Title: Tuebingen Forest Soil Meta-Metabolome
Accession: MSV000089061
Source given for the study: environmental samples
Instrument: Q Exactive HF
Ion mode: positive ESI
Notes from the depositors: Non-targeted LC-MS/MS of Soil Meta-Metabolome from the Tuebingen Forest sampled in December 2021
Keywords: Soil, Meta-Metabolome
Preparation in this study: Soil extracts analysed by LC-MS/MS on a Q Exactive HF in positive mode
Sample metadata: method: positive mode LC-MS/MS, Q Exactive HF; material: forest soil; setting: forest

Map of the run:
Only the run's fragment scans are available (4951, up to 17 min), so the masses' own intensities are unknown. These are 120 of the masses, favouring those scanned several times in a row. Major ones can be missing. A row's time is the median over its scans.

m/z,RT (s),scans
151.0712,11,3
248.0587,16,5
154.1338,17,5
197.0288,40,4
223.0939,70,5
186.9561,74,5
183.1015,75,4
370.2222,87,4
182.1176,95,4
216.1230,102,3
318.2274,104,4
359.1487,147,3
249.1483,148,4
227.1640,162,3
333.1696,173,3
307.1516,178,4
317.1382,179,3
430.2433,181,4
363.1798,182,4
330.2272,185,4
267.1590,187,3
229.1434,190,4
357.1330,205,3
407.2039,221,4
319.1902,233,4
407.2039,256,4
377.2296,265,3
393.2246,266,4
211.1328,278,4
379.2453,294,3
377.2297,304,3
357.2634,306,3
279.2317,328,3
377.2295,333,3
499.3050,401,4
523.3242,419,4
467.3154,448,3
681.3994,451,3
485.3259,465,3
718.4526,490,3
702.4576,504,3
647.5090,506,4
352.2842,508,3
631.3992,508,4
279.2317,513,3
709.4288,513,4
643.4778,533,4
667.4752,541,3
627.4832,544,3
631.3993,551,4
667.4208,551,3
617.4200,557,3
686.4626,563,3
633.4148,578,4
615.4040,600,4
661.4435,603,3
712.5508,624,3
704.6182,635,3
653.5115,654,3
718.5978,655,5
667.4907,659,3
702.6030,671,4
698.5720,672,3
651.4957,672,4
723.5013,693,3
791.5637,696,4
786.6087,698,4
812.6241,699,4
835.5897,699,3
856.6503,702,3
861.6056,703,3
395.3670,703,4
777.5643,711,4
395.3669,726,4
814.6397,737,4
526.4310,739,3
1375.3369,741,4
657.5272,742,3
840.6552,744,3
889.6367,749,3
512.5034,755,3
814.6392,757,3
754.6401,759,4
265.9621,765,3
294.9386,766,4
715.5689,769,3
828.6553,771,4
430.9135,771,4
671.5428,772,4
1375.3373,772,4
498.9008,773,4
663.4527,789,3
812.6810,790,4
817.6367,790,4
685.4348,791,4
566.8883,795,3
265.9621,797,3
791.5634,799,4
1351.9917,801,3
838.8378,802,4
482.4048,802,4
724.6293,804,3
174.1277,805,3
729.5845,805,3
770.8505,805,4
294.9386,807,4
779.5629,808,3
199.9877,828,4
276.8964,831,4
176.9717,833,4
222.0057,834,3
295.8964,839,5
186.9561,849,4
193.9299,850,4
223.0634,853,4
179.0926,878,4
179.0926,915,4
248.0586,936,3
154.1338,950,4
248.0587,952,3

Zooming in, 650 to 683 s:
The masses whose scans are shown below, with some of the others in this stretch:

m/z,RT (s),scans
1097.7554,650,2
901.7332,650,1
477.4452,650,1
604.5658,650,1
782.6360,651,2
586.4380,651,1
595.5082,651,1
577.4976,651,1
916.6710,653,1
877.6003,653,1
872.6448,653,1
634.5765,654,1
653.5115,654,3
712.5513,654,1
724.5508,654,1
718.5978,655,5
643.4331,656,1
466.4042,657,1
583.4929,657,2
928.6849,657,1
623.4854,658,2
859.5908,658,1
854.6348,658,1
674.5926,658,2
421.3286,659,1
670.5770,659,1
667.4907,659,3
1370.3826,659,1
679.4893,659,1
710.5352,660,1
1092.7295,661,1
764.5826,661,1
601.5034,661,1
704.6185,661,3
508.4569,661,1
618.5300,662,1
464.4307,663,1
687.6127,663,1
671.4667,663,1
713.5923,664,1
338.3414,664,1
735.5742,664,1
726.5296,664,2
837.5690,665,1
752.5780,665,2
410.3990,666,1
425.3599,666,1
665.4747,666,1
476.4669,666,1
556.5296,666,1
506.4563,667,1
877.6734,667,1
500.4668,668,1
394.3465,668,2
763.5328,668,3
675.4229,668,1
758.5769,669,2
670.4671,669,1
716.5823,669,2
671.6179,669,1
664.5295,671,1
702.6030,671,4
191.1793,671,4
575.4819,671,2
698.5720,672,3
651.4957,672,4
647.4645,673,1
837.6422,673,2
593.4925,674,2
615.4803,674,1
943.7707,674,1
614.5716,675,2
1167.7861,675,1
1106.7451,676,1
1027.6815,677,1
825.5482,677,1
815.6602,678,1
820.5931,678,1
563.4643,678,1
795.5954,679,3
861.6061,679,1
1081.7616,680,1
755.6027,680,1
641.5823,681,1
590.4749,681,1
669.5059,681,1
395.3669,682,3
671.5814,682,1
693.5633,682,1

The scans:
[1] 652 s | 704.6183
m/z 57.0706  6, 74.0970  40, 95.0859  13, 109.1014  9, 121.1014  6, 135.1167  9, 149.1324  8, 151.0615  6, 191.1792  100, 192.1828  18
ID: Tentative formulas, best first: C44H82NO5+, score 0.84. If C44H82NO5+: assigned ions: 191.1792 C14H23+, 149.1324 C11H17+, 109.1014 C8H13+, 95.0859 C7H11+, 57.0706 C4H9+. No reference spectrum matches.

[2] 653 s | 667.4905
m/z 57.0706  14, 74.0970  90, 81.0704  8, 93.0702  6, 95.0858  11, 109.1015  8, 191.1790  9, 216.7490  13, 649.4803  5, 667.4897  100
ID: Fragments with one fitting formula: 109.1015 C8H13+, 95.0858 C7H11+, 93.0702 C7H9+, 81.0704 C6H9+, 74.0970 C4H12N+. Formula: undetermined. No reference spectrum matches.

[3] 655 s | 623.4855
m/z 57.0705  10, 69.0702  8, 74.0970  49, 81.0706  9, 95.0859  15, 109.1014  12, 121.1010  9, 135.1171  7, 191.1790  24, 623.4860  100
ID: The ion is C40H64NO4+. Class: Prenol lipids. What was isolated is the M+1 isotope of that ion.

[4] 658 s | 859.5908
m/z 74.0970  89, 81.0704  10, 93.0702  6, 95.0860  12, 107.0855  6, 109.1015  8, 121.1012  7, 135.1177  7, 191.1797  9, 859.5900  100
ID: Fragments with one fitting formula: 109.1015 C8H13+, 107.0855 C8H11+, 95.0860 C7H11+, 93.0702 C7H9+, 81.0704 C6H9+. Formula: undetermined. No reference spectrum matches.

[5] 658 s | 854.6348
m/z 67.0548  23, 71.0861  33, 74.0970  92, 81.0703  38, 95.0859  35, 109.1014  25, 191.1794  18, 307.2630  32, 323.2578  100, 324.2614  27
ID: Fragments with one fitting formula: 109.1014 C8H13+, 95.0859 C7H11+, 81.0703 C6H9+. Formula: undetermined. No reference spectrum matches.

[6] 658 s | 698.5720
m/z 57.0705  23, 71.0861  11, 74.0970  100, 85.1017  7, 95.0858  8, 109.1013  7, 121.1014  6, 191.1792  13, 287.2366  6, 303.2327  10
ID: Tentative formulas, best first: C44H76NO5+, score 0.67. If C44H76NO5+: assigned ions: 303.2327 C20H31O2+, 287.2366 C20H31O+, 191.1792 C14H23+, 109.1013 C8H13+, 95.0858 C7H11+, 85.1017 C6H13+, 71.0861 C5H11+, 57.0705 C4H9+. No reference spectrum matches.

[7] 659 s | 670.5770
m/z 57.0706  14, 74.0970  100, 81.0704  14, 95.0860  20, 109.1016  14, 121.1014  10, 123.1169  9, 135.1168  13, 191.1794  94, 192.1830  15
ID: Fragments with one fitting formula: 109.1016 C8H13+, 95.0860 C7H11+, 81.0704 C6H9+. Formula: undetermined. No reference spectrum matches.

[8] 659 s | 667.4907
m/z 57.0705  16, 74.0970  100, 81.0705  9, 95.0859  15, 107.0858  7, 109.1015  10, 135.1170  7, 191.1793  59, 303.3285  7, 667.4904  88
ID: Fragments with one fitting formula: 109.1015 C8H13+, 107.0858 C8H11+, 95.0859 C7H11+, 74.0970 C4H12N+. Formula: undetermined. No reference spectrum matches.

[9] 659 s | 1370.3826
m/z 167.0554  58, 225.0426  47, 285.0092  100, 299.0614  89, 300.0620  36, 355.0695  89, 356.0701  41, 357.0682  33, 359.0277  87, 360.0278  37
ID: Likely siloxane background ion.

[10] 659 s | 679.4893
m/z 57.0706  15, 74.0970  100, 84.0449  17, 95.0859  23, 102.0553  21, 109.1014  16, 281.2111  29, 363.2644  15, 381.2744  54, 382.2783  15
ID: Fragments with one fitting formula: 109.1014 C8H13+, 102.0553 C4H8NO2+, 95.0859 C7H11+, 84.0449 C4H6NO+. Formula: undetermined. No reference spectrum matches.

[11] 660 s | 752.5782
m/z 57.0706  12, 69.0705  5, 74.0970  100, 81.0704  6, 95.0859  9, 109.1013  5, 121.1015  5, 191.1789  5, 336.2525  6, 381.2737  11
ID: Fragments with one fitting formula: 109.1013 C8H13+, 95.0859 C7H11+, 81.0704 C6H9+. Formula: undetermined. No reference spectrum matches.

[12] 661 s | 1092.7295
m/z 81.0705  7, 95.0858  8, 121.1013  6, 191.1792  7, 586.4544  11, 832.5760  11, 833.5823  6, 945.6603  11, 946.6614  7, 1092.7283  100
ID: Fragments with one fitting formula: 95.0858 C7H11+. Formula: undetermined. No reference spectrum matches.

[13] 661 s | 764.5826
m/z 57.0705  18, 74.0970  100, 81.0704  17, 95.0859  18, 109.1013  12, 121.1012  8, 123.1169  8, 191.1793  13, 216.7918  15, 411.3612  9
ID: Fragments with one fitting formula: 109.1013 C8H13+, 95.0859 C7H11+, 81.0704 C6H9+, 74.0970 C4H12N+. Formula: undetermined. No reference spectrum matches.

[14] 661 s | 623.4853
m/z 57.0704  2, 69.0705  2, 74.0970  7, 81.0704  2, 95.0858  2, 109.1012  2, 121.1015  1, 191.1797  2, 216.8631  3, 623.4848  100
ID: The ion is C40H64NO4+. What was isolated is the M+1 isotope of that ion.

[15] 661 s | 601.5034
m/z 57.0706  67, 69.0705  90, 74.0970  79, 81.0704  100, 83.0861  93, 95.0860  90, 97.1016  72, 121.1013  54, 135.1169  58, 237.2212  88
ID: Ion formula probably C35H69O7+.
Annotated peaks: 237.2212 C16H29O+; 97.1016 C7H13+; 95.0860 C7H11+; 83.0861 C6H11+; 81.0704 C6H9+; 69.0705 C5H9+; 57.0706 C4H9+

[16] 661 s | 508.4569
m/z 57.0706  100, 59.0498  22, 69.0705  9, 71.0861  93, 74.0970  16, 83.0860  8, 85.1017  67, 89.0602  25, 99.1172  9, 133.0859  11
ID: Ion C28H62NO6+, likely [M+NH4]+ of C28H58O6; structure open.
Annotated peaks: 99.1172 C7H15+; 85.1017 C6H13+; 83.0860 C6H11+; 71.0861 C5H11+; 69.0705 C5H9+; 59.0498 C3H7O+; 57.0706 C4H9+
Candidates for C28H58O6 [M+NH4]+, with the chance of each: 9% CCCCCCCCCCCCCOCC(C)OCC(C)OCC(C)OCC(C)OCC(C)O (in silico); 4% CCCCCCCCCCCCCCCCOCC(C)OCC(C)OCCOCCOCCO (in silico); 87% not listed

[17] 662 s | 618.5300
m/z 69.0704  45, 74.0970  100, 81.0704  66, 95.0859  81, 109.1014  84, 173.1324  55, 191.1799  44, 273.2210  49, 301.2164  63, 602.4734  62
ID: The ion is C35H72NO7+. Another ion of the same compound would help confirm this.
Annotated peaks: 301.2164 C20H29O2+; 273.2210 C19H29O+; 191.1799 C14H23+; 109.1014 C8H13+; 95.0859 C7H11+; 81.0704 C6H9+; 69.0704 C5H9+

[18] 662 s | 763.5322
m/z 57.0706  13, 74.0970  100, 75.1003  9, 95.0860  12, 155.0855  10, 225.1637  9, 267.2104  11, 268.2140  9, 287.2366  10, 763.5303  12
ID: The ion is C42H76NaO10+. Another ion of the same compound would help confirm this. Much of the strong signal is not assigned to this ion.

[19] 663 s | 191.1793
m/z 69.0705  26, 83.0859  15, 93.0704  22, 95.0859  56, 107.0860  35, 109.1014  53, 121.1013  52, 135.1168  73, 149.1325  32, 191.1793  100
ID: The ion is C14H23+.
Annotated peaks: 191.1793 C14H23+ precursor; 149.1325 C11H17+; 109.1014 C8H13+; 107.0860 C8H11+; 95.0859 C7H11+; 93.0704 C7H9+; 83.0859 C6H11+; 69.0705 C5H9+

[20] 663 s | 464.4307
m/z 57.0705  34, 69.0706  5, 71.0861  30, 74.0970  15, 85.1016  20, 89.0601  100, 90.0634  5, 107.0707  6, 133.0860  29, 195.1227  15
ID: Ion C26H58NO5+, likely [M+NH4]+ of C26H54O5; structure open.
Annotated peaks: 195.1227 C8H19O5+; 107.0707 C4H11O3+; 85.1016 C6H13+; 71.0861 C5H11+; 69.0706 C5H9+; 57.0705 C4H9+
Candidates for C26H54O5 [M+NH4]+, with the chance of each: 46% 2-[2-[2-(2-octadecoxyethoxy)ethoxy]ethoxy]ethanol, CCCCCCCCCCCCCCCCCCOCCOCCOCCOCCO; 54% not listed

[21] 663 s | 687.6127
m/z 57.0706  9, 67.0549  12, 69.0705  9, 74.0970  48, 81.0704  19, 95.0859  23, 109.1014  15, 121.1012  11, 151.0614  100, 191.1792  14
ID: Fragments with one fitting formula: 151.0614 C6H7N4O+, 109.1014 C8H13+, 95.0859 C7H11+, 81.0704 C6H9+. Formula: undetermined. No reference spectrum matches.

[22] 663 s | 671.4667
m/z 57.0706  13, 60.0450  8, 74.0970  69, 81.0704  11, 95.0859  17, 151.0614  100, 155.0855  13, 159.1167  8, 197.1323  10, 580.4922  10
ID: Fragments with one fitting formula: 155.0855 C12H11+, 151.0614 C6H7N4O+, 95.0859 C7H11+, 81.0704 C6H9+, 74.0970 C4H12N+. Formula: undetermined. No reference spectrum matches.

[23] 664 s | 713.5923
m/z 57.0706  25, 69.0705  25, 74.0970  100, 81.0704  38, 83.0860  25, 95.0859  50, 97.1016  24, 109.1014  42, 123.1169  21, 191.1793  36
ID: Ion formula probably C42H81O8+.
Annotated peaks: 191.1793 C14H23+; 109.1014 C8H13+; 97.1016 C7H13+; 95.0859 C7H11+; 83.0860 C6H11+; 81.0704 C6H9+; 69.0705 C5H9+; 57.0706 C4H9+

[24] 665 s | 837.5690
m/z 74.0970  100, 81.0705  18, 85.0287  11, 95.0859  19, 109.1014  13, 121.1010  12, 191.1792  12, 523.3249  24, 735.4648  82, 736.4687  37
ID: Fragments with one fitting formula: 109.1014 C8H13+, 95.0859 C7H11+, 85.0287 C4H5O2+. Formula: undetermined. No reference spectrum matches.

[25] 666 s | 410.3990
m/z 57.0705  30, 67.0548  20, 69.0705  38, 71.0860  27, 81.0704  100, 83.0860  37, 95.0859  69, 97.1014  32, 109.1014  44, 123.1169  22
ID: Ion formula probably C26H52NO2+.
Annotated peaks: 109.1014 C8H13+; 97.1014 C7H13+; 95.0859 C7H11+; 83.0860 C6H11+; 81.0704 C6H9+; 71.0860 C5H11+; 69.0705 C5H9+; 67.0548 C5H7+; 57.0705 C4H9+

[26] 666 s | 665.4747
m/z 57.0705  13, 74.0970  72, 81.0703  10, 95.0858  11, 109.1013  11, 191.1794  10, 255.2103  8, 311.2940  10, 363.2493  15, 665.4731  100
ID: Fragments with one fitting formula: 109.1013 C8H13+, 95.0858 C7H11+, 81.0703 C6H9+, 74.0970 C4H12N+. Formula: undetermined. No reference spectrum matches.

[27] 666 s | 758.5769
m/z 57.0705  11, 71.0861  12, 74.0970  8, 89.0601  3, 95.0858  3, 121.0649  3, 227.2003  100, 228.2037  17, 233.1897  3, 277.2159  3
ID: Likely CCCCCCCCCCCC(=O)OCCOCCOCCOCCOCCOCCOCCOCCOc1ccc(CCCCCCCC)cc1 or a close isomer (C42H76O10, [M+NH4]+).
Annotated peaks: 227.2003 C14H27O2+; 71.0861 C5H11+; 57.0705 C4H9+

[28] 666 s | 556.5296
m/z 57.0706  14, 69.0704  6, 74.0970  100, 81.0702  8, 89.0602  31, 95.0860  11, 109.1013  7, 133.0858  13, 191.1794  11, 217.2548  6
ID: Ion formula probably C34H70NO4+.
Annotated peaks: 191.1794 C14H23+; 109.1013 C8H13+; 95.0860 C7H11+; 81.0702 C6H9+; 69.0704 C5H9+; 57.0706 C4H9+

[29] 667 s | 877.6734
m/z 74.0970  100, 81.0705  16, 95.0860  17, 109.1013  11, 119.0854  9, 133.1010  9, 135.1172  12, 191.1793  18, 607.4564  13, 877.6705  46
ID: Fragments with one fitting formula: 119.0854 C9H11+, 109.1013 C8H13+, 95.0860 C7H11+, 74.0970 C4H12N+. Formula: undetermined. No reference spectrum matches.

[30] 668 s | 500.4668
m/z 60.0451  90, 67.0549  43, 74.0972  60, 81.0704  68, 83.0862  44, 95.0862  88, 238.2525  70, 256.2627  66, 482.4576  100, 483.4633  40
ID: Probably Cer 30:0;O3, C30H61NO4, as [M+H]+.
Annotated peaks: 482.4576 C30H60NO3+; 238.2525 C16H32N+; 95.0862 C7H11+; 83.0862 C6H11+; 81.0704 C6H9+; 74.0972 C4H12N+; 67.0549 C5H7+; 60.0451 C2H6NO+

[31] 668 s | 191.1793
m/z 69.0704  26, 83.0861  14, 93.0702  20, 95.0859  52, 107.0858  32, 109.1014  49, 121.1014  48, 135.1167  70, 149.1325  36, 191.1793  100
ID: The ion is C14H23+.
Annotated peaks: 191.1793 C14H23+ precursor; 149.1325 C11H17+; 109.1014 C8H13+; 107.0858 C8H11+; 95.0859 C7H11+; 93.0702 C7H9+; 83.0861 C6H11+; 69.0704 C5H9+

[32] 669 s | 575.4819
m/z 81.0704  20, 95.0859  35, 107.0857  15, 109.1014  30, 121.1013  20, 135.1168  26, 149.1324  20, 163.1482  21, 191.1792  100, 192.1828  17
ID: Ion formula probably C40H63O2+. This spectrum alone may not be enough to confirm it.
Annotated peaks: 191.1792 C14H23+; 163.1482 C12H19+; 149.1324 C11H17+; 109.1014 C8H13+; 107.0857 C8H11+; 95.0859 C7H11+; 81.0704 C6H9+

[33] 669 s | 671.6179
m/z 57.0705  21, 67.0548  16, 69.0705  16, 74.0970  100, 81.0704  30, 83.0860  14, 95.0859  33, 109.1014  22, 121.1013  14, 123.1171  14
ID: Fragments with one fitting formula: 109.1014 C8H13+, 95.0859 C7H11+, 83.0860 C6H11+, 81.0704 C6H9+, 74.0970 C4H12N+. Formula: undetermined. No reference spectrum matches.

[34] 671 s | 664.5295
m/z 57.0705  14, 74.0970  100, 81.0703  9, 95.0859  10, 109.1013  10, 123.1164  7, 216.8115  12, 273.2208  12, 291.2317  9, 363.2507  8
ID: Tentative formulas, best first: C43H70NO4+, score 0.81. If C43H70NO4+: fragments: 291.2317 C19H31O2+, 273.2208 C19H29O+, 109.1013 C8H13+, 95.0859 C7H11+, 81.0703 C6H9+, 74.0970 C4H12N+, 57.0705 C4H9+. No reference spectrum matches.

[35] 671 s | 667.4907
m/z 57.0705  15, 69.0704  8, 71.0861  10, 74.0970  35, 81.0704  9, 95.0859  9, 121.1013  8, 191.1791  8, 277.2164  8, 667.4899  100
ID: Fragments with one fitting formula: 95.0859 C7H11+, 81.0704 C6H9+, 74.0970 C4H12N+, 69.0704 C5H9+. Formula: undetermined. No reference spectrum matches.

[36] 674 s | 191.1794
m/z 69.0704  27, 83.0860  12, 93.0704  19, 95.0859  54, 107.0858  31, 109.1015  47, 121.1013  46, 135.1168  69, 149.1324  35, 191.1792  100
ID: The ion is C14H23+.
Annotated peaks: 191.1792 C14H23+ precursor; 149.1324 C11H17+; 109.1015 C8H13+; 107.0858 C8H11+; 95.0859 C7H11+; 93.0704 C7H9+; 83.0860 C6H11+; 69.0704 C5H9+

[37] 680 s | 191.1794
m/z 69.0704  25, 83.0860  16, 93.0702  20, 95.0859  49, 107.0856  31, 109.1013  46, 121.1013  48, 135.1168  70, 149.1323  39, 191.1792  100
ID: The ion is C14H23+.
Annotated peaks: 191.1792 C14H23+ precursor; 149.1323 C11H17+; 109.1013 C8H13+; 107.0856 C8H11+; 95.0859 C7H11+; 93.0702 C7H9+; 83.0860 C6H11+; 69.0704 C5H9+

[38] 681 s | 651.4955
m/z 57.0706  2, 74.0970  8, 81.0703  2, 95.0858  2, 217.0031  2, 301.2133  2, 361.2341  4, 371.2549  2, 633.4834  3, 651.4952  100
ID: The ion is C40H68NaO5+.

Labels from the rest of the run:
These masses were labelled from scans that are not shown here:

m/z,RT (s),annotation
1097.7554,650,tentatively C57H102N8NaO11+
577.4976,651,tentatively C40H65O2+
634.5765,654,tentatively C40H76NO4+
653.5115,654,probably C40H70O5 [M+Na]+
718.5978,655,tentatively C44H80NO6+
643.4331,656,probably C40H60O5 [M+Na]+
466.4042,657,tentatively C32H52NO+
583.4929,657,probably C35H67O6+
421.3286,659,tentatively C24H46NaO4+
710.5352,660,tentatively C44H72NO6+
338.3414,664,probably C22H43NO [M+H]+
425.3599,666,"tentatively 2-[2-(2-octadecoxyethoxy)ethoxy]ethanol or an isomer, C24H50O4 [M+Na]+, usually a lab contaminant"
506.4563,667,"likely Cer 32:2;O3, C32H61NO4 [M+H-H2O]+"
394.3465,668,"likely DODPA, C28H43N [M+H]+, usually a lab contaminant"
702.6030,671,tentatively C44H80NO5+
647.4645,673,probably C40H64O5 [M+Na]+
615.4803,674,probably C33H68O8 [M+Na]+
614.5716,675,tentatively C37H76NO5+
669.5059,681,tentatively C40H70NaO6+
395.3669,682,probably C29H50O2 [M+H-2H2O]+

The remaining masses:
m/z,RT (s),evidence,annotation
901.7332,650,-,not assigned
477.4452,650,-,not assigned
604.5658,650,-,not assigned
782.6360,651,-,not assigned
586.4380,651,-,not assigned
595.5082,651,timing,probably [M+H-2H2O]+ of the molecule that gives 653.5115 (C40H70O5)
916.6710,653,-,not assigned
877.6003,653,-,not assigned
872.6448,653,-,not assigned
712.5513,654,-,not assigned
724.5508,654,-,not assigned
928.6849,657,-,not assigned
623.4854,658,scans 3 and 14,perhaps an isotope peak of C40H64NO4+
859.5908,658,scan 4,not assigned
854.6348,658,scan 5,not assigned
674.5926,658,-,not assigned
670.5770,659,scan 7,not assigned
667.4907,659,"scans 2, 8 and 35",not assigned
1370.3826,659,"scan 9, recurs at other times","probably a siloxane background ion (perhaps background, or a peak's tail)"
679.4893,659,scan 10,not assigned
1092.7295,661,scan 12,not assigned
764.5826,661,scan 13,not assigned
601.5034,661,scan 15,tentatively C35H69O7+
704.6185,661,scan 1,not assigned
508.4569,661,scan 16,probably C28H58O6 [M+NH4]+
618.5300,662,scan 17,probably C35H72NO7+
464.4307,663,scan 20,probably C26H54O5 [M+NH4]+
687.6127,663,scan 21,not assigned
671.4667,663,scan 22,not assigned
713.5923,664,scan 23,tentatively C42H81O8+
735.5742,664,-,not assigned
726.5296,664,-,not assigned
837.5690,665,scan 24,not assigned
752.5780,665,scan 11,not assigned
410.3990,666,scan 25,tentatively C26H52NO2+
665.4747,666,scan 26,not assigned
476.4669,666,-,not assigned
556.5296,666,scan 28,tentatively C34H70NO4+
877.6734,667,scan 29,not assigned
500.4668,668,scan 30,"likely Cer 30:0;O3, C30H61NO4 [M+H]+"
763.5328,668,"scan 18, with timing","probably [M+Na]+ of the molecule that gives 758.5769 (C42H76O10), usually a lab contaminant"
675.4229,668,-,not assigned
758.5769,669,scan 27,"likely CCCCCCCCCCCC(=O)OCCOCCOCCOCCOCCOCCOCCOCCOc1ccc(CCCCCCCC)cc1 or an isomer, C42H76O10 [M+NH4]+, usually a lab contaminant"
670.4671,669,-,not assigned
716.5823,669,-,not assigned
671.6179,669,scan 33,not assigned
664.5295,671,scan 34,not assigned
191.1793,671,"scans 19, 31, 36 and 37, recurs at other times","C14H23+ (perhaps background, or a peak's tail)"
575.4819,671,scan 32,tentatively C40H63O2+
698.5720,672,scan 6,not assigned
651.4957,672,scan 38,probably C40H68NaO5+
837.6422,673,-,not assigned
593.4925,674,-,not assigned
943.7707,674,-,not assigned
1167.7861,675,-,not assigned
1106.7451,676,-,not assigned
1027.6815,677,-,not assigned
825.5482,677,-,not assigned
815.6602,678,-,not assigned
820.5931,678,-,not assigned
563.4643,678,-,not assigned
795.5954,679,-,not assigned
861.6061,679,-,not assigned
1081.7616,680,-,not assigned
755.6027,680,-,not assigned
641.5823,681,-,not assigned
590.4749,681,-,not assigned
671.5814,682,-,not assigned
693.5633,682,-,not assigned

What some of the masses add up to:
- At 654 s, 2 masses probably come from one molecule, C40H70O5: 653.5115 [M+Na]+ and 595.5082 [M+H-2H2O]+.
- At 669 s, 2 masses probably come from one molecule, likely CCCCCCCCCCCC(=O)OCCOCCOCCOCCOCCOCCOCCOCCOc1ccc(CCCCCCCC)cc1 or an isomer (C42H76O10), usually a lab contaminant: 758.5769 [M+NH4]+ and 763.5328 [M+Na]+.